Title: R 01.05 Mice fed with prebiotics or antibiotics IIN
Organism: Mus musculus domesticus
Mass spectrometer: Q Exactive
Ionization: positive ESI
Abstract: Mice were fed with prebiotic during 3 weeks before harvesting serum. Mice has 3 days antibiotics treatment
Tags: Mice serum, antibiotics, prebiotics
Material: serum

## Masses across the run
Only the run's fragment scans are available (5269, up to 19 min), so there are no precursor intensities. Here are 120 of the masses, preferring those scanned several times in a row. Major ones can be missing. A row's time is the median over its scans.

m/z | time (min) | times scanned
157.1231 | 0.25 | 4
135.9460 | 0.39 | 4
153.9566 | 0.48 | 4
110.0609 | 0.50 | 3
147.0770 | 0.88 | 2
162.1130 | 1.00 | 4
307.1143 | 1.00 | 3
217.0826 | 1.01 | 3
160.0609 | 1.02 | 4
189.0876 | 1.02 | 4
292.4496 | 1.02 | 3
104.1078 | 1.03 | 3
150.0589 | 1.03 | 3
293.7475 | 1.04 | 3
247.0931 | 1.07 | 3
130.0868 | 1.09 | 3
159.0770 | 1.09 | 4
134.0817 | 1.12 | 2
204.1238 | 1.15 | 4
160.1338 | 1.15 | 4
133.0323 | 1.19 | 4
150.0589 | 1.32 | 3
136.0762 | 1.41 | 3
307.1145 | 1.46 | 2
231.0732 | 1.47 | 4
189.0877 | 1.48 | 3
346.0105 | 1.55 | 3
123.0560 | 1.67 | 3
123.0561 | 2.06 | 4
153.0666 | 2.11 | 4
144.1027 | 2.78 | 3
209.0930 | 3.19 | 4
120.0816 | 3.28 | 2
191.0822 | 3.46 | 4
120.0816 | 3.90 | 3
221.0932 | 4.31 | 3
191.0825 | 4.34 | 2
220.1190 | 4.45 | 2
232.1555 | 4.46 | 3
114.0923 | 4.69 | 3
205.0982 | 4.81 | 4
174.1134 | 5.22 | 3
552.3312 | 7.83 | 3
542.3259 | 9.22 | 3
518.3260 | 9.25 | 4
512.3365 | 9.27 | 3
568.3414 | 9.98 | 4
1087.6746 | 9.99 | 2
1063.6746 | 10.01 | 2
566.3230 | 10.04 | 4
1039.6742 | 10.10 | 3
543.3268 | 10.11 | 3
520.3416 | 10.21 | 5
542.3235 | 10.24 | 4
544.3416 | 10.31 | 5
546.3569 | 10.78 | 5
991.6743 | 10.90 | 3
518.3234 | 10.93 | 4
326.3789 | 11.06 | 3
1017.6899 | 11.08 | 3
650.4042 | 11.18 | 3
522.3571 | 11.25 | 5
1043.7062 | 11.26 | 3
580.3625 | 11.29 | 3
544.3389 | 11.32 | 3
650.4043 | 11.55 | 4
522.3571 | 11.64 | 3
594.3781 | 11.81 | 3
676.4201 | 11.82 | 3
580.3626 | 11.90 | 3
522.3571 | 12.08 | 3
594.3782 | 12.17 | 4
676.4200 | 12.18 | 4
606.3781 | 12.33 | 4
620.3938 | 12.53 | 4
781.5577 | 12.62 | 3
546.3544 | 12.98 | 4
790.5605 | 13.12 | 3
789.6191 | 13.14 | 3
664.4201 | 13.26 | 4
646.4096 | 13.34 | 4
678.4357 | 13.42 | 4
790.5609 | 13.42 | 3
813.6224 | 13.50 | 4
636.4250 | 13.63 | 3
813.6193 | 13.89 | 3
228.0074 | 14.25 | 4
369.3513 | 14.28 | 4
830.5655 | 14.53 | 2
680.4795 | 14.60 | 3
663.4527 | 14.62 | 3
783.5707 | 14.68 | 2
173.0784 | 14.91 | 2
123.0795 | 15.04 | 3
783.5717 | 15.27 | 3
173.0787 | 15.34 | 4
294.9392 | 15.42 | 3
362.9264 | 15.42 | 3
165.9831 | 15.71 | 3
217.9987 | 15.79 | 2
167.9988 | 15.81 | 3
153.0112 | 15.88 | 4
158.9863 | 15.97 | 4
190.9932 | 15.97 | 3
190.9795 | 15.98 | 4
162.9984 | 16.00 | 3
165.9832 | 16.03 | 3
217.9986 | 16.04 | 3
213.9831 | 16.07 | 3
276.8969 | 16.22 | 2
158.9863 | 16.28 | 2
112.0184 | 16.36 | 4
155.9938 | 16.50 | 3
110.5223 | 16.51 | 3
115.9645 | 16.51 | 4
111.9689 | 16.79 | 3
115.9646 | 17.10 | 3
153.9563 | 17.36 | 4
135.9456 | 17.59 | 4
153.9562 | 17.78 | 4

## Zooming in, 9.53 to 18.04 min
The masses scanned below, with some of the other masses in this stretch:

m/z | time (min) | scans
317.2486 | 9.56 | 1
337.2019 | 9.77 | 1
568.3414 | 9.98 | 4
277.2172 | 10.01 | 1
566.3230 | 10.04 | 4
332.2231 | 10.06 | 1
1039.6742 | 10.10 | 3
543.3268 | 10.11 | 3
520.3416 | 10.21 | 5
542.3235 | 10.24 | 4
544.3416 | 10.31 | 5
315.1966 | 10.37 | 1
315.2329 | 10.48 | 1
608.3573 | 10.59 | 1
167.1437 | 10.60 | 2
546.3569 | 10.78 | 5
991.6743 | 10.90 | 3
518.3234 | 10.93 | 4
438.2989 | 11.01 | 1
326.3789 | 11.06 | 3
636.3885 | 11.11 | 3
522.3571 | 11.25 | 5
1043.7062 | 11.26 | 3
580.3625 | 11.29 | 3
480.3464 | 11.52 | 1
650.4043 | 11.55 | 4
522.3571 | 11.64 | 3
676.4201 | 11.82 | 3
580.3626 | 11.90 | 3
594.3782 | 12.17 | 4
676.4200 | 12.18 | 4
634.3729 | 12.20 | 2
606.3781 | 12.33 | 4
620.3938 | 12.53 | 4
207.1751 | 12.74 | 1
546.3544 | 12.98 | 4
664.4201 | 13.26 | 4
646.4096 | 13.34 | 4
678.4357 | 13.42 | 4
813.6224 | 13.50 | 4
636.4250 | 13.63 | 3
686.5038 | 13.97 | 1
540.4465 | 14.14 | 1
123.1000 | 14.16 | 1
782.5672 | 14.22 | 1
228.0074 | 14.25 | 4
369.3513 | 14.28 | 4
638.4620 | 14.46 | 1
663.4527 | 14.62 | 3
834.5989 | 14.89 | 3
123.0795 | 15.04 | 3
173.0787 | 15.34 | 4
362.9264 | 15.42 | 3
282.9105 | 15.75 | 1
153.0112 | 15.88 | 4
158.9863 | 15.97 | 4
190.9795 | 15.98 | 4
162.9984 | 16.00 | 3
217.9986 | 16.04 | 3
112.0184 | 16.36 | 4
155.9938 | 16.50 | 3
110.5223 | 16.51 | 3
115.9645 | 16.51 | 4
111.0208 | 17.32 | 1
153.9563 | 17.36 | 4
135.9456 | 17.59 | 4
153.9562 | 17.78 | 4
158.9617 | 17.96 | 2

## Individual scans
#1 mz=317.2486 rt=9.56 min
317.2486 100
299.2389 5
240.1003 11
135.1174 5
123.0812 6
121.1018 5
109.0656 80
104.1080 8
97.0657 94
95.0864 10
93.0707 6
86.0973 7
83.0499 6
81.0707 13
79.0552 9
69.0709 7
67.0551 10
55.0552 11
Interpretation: Likely formula C21H32O2 ([M+H]+, ion C21H33O2+). Class: Steroids and steroid derivatives.
Possible structures for C21H32O2 [M+H]+ (probability):
  Calusterone, CC1CC2=CC(=O)CCC2(C)C2CCC3(C)C(CCC3(C)O)C12 26%
  20-hydroxypregn-4-en-3-one, CC(O)C1CCC2C3CCC4=CC(=O)CCC4(C)C3CCC12C 25%
  Ethyltestosterone, CCC1(O)CCC2C3CCC4=CC(=O)CCC4(C)C3CCC21C 8%
  CC12CCC(=O)C=C1CCC1C2CCC2(C)C(CCO)CCC12 7%
  CC1CC2=CC(=O)CCC2(C)C2CCC3(C)C(O)CCC3C12C 5%
  none of these 29%

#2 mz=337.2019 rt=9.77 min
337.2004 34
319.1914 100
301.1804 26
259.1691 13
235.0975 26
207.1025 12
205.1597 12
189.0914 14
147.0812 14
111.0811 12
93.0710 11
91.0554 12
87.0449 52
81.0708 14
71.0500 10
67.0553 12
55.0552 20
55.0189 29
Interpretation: The ion is C19H29O5+.

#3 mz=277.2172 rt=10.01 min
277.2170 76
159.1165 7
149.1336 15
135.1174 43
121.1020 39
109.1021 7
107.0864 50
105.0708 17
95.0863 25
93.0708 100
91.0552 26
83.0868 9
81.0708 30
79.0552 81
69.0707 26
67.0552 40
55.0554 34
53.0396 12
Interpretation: Assigned ions: 93.0708 C7H9+, 79.0552 C6H7+. The ion is C18H29O2+. Class: Fatty Acyls.

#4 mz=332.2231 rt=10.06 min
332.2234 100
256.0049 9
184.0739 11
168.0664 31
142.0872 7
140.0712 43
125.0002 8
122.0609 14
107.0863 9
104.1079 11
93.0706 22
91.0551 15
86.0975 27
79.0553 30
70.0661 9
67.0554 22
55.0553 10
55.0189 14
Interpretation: The ion is C20H30NO3+.

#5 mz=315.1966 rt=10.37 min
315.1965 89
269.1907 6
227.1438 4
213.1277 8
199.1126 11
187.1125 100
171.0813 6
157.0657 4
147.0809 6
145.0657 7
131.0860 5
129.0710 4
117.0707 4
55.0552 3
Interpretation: Assigned ions: 199.1126 C14H15O+, 187.1125 C13H15O+, 171.0813 C12H11O+, 147.0809 C10H11O+, 145.0657 C10H9O+, 131.0860 C10H11+. 1,4a-dimethyl-9-oxo-7-propan-2-yl-3,4,10,10a-tetrahydro-2H-phenanthrene-1-carboxylic acid, C20H26O3, [M+H]+, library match (level 2). SMILES c12ccc(C(C)C)cc1C(=O)CC1C(C)(C(=O)O)CCCC21C. Class: Lipids and lipid-like molecules > Prenol lipids.

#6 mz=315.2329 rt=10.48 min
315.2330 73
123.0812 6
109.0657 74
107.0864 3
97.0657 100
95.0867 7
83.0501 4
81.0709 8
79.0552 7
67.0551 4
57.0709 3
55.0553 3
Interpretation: Putatively progesterone (C21H30O2, [M+H]+): CC(=O)C1CCC2C3CCC4=CC(=O)CCC4(C)C3CCC12C Alternative with the same formula: CC(=O)C1CCC2C3CC=C4CC(=O)CCC4(C)C3CCC12C. (Steroids and steroid derivatives)

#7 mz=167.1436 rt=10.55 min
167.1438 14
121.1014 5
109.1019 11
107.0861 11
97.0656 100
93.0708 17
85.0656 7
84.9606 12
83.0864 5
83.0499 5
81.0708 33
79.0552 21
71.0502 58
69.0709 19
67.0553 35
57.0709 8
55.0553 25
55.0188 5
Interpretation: Likely formula C11H18O ([M+H]+, ion C11H19O+).
Possible structures for C11H18O [M+H]+ (probability):
  undeca-3,5-dien-2-one, CCCCCC=CC=CC(C)=O 13%
  undeca-1,3,5-trien-1-ol, CCCCCC=CC=CC=CO 7%
  none of these 80%

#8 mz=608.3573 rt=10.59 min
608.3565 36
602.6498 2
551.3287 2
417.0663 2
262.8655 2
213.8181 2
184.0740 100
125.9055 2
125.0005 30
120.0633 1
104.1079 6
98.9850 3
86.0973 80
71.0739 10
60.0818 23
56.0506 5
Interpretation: Ranked ion formulas (unconfirmed): C29H55NO10P+ 0.60; C34H51NNaO7+ 0.18. Top candidate: [M+H]+ of C29H54NO10P. Under C29H55NO10P+: fragment formulas: 184.0740 C5H15NO4P+, 125.0005 C2H6O4P+, 86.0973 C5H12N+.

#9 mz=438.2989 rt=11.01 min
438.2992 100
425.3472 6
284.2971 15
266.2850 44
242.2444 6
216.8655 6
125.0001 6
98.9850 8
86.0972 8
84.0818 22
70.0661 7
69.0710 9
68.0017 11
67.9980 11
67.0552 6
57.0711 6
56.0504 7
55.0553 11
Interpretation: Likely formula C21H44NO6P ([M+H]+, ion C21H45NO6P+). Class: Glycerophospholipids.

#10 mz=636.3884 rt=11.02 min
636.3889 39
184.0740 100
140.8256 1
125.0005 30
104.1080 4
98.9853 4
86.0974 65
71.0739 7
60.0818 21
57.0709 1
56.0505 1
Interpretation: Tentative composition C31H59NO10P+.

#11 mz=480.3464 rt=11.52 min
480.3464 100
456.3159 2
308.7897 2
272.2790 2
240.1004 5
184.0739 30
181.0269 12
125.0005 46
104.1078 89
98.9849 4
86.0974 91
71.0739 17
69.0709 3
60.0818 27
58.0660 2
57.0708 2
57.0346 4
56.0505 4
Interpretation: Fragment formulas: 184.0739 C5H15NO4P+, 181.0269 C5H10O5P+, 125.0005 C2H6O4P+, 104.1078 C5H14NO+, 86.0974 C5H12N+, 60.0818 C3H10N+. The ion is C24H51NO6P+. Class: Glycerophospholipids.

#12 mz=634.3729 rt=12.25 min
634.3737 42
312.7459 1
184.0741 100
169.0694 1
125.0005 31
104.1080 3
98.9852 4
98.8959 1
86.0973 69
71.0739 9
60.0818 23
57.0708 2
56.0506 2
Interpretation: The ion is C31H57NO10P+. Class: Glycerophospholipids.

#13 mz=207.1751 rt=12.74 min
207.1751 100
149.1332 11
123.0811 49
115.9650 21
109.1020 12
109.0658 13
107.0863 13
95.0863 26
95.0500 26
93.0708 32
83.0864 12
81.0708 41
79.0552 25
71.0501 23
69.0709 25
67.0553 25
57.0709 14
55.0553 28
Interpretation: The ion is C14H23O+.

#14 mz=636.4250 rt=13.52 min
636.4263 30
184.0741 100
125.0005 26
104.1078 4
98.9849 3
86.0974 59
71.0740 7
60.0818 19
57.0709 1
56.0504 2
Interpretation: The ion is C32H63NO9P+. Class: Glycerophospholipids.

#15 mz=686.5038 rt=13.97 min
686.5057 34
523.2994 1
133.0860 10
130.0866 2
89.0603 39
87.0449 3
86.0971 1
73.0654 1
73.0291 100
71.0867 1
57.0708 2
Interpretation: Likely formula C34H68O12 ([M+NH4]+, ion C34H72NO12+). Class: Carboxylic acids and derivatives.
Possible structures for C34H68O12 [M+NH4]+ (probability):
  CCCCCCCCCCCCCOCCOCCOCCOCCOCCOCCOCCOCCOCCOCCC(=O)O 17%
  CCCCCCCCCCCCCOCCOCCOCCOCCOCCOCCOCCOCCOCCOCCOC=O (in silico) 12%
  none of these 71%

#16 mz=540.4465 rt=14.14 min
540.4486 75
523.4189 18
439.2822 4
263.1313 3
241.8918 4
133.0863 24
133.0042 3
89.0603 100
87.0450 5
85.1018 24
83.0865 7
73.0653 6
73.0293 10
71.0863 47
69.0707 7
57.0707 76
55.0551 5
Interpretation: Likely formula C28H58O8 ([M+NH4]+, ion C28H62NO8+). Class: Organooxygen compounds.
Possible structures for C28H58O8 [M+NH4]+ (probability):
  CCCCCCCCCCCCCCOCCOCCOCCOCCOCCOCCOCCO 48%
  none of these 52%

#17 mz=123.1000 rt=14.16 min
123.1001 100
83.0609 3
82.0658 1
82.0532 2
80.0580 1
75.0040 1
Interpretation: Not annotated.

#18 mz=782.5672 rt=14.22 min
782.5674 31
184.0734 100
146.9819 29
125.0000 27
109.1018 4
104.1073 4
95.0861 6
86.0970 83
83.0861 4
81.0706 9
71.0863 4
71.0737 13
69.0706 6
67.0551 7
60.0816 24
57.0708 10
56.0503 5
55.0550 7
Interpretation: The ion is C42H82NNaO8P+. Class: Glycerophospholipids.

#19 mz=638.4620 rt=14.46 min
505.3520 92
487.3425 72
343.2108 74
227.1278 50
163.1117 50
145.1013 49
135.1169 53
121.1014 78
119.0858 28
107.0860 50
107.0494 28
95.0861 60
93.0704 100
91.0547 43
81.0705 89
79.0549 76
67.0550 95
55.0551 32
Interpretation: Small ions: 121.1014 C9H13+, 93.0704 C7H9+, 81.0705 C6H9+, 79.0549 C6H7+, 67.0550 C5H7+.

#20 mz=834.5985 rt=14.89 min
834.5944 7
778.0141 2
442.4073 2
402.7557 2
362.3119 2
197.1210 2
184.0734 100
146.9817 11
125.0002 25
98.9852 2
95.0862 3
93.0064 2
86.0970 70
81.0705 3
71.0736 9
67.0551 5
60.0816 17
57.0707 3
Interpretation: The ion is C48H85NO8P+. Class: Glycerophospholipids.

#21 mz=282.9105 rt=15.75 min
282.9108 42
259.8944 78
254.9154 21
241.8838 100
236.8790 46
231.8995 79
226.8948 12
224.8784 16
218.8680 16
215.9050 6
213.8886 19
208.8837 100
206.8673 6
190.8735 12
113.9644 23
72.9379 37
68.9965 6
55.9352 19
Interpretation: Reads as inorganic or metal-containing ion.

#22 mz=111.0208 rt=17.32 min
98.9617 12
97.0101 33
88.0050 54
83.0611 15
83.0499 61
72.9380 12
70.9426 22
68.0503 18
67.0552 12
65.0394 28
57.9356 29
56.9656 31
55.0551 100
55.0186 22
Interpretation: Small ions: 55.0186 C3H3O+.

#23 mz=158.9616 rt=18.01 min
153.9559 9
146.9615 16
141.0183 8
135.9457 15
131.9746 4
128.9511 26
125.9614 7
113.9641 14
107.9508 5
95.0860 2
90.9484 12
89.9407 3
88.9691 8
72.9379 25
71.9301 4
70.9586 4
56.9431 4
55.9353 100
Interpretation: Reads as salt cluster ion.

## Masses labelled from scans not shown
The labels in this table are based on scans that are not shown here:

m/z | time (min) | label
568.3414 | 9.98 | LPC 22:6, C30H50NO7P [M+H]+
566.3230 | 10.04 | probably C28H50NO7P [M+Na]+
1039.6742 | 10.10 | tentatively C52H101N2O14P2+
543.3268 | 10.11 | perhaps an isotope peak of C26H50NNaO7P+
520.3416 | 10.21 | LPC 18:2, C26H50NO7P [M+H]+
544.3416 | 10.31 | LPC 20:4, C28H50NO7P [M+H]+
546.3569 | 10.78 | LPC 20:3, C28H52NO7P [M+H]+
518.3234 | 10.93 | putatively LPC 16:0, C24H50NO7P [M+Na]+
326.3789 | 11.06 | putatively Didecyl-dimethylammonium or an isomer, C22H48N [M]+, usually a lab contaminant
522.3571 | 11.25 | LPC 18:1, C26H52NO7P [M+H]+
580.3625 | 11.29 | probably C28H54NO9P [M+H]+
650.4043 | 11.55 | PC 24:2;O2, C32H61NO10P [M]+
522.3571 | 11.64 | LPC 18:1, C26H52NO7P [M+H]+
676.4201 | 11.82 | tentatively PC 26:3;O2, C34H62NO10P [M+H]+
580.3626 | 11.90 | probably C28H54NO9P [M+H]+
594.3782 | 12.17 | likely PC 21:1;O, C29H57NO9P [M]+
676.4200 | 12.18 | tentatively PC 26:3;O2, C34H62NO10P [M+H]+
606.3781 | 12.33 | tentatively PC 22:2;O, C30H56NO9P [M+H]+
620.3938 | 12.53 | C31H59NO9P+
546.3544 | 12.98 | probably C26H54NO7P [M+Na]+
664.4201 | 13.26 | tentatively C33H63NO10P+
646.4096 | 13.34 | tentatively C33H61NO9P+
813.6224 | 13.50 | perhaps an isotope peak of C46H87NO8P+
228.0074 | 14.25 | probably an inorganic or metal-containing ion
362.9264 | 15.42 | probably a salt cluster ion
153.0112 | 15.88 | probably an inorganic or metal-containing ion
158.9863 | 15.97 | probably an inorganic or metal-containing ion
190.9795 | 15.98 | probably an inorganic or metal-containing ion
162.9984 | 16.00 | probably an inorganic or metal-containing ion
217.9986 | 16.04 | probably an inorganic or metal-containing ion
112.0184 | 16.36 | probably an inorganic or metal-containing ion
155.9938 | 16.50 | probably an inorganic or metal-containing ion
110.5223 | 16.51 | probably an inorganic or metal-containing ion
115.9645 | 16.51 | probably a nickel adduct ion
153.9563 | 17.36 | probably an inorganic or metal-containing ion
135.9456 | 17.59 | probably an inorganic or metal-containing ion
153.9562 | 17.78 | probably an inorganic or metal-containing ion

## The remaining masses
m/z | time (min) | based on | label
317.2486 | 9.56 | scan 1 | probably C21H32O2 [M+H]+
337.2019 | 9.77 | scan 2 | C19H29O5+
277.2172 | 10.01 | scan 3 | C18H29O2+
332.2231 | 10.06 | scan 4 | C20H30NO3+
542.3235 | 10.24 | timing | probably [M+Na]+ of the molecule that gives 520.3416 (LPC 18:2)
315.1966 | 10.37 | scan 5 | putatively 1,4a-dimethyl-9-oxo-7-propan-2-yl-3,4,10,10a-tetrahydro-2H-phenanthrene-1-carboxylic acid, C20H26O3 [M+H]+
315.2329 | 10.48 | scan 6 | putatively progesterone or an isomer, C21H30O2 [M+H]+
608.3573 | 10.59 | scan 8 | unlabelled
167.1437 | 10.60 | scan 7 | probably C11H18O [M+H]+
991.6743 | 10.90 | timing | probably [2M+H]+ of the molecule that gives 518.3234 (putatively LPC 16:0)
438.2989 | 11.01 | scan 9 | probably C21H44NO6P [M+H]+
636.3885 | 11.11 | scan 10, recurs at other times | tentatively C31H59NO10P+ (perhaps background, or a peak's tail)
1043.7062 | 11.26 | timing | probably [2M+H]+ of the molecule that gives 522.3571 (LPC 18:1)
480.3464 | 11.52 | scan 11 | C24H51NO6P+
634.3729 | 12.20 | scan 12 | C31H57NO10P+
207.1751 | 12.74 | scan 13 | C14H23O+
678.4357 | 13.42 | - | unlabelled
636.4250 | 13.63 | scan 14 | C32H63NO9P+
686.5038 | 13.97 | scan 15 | probably C34H68O12 [M+NH4]+
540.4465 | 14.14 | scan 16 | probably C28H58O8 [M+NH4]+
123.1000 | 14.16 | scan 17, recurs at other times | unlabelled (perhaps background, or a peak's tail)
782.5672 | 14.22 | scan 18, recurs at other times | C42H82NNaO8P+ (perhaps background, or a peak's tail)
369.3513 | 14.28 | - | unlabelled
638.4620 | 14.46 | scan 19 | unlabelled
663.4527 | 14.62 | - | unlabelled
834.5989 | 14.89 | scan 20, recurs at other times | C48H85NO8P+ (perhaps background, or a peak's tail)
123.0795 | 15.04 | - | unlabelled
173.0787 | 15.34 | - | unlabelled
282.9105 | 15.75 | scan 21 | probably an inorganic or metal-containing ion
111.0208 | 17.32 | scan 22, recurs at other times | unlabelled (perhaps background, or a peak's tail)
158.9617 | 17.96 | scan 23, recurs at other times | probably a salt cluster ion (perhaps background, or a peak's tail)

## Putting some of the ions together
- At 10.21 min, 2 masses probably come from one molecule, LPC 18:2 (C26H50NO7P): 520.3416 [M+H]+ and 542.3235 [M+Na]+.
- At 10.93 min, 2 masses probably come from one molecule, putatively LPC 16:0 (C24H50NO7P): 518.3234 [M+Na]+ and 991.6743 [2M+H]+.
- At 11.25 min, 2 masses probably come from one molecule, LPC 18:1 (C26H52NO7P): 522.3571 [M+H]+ and 1043.7062 [2M+H]+.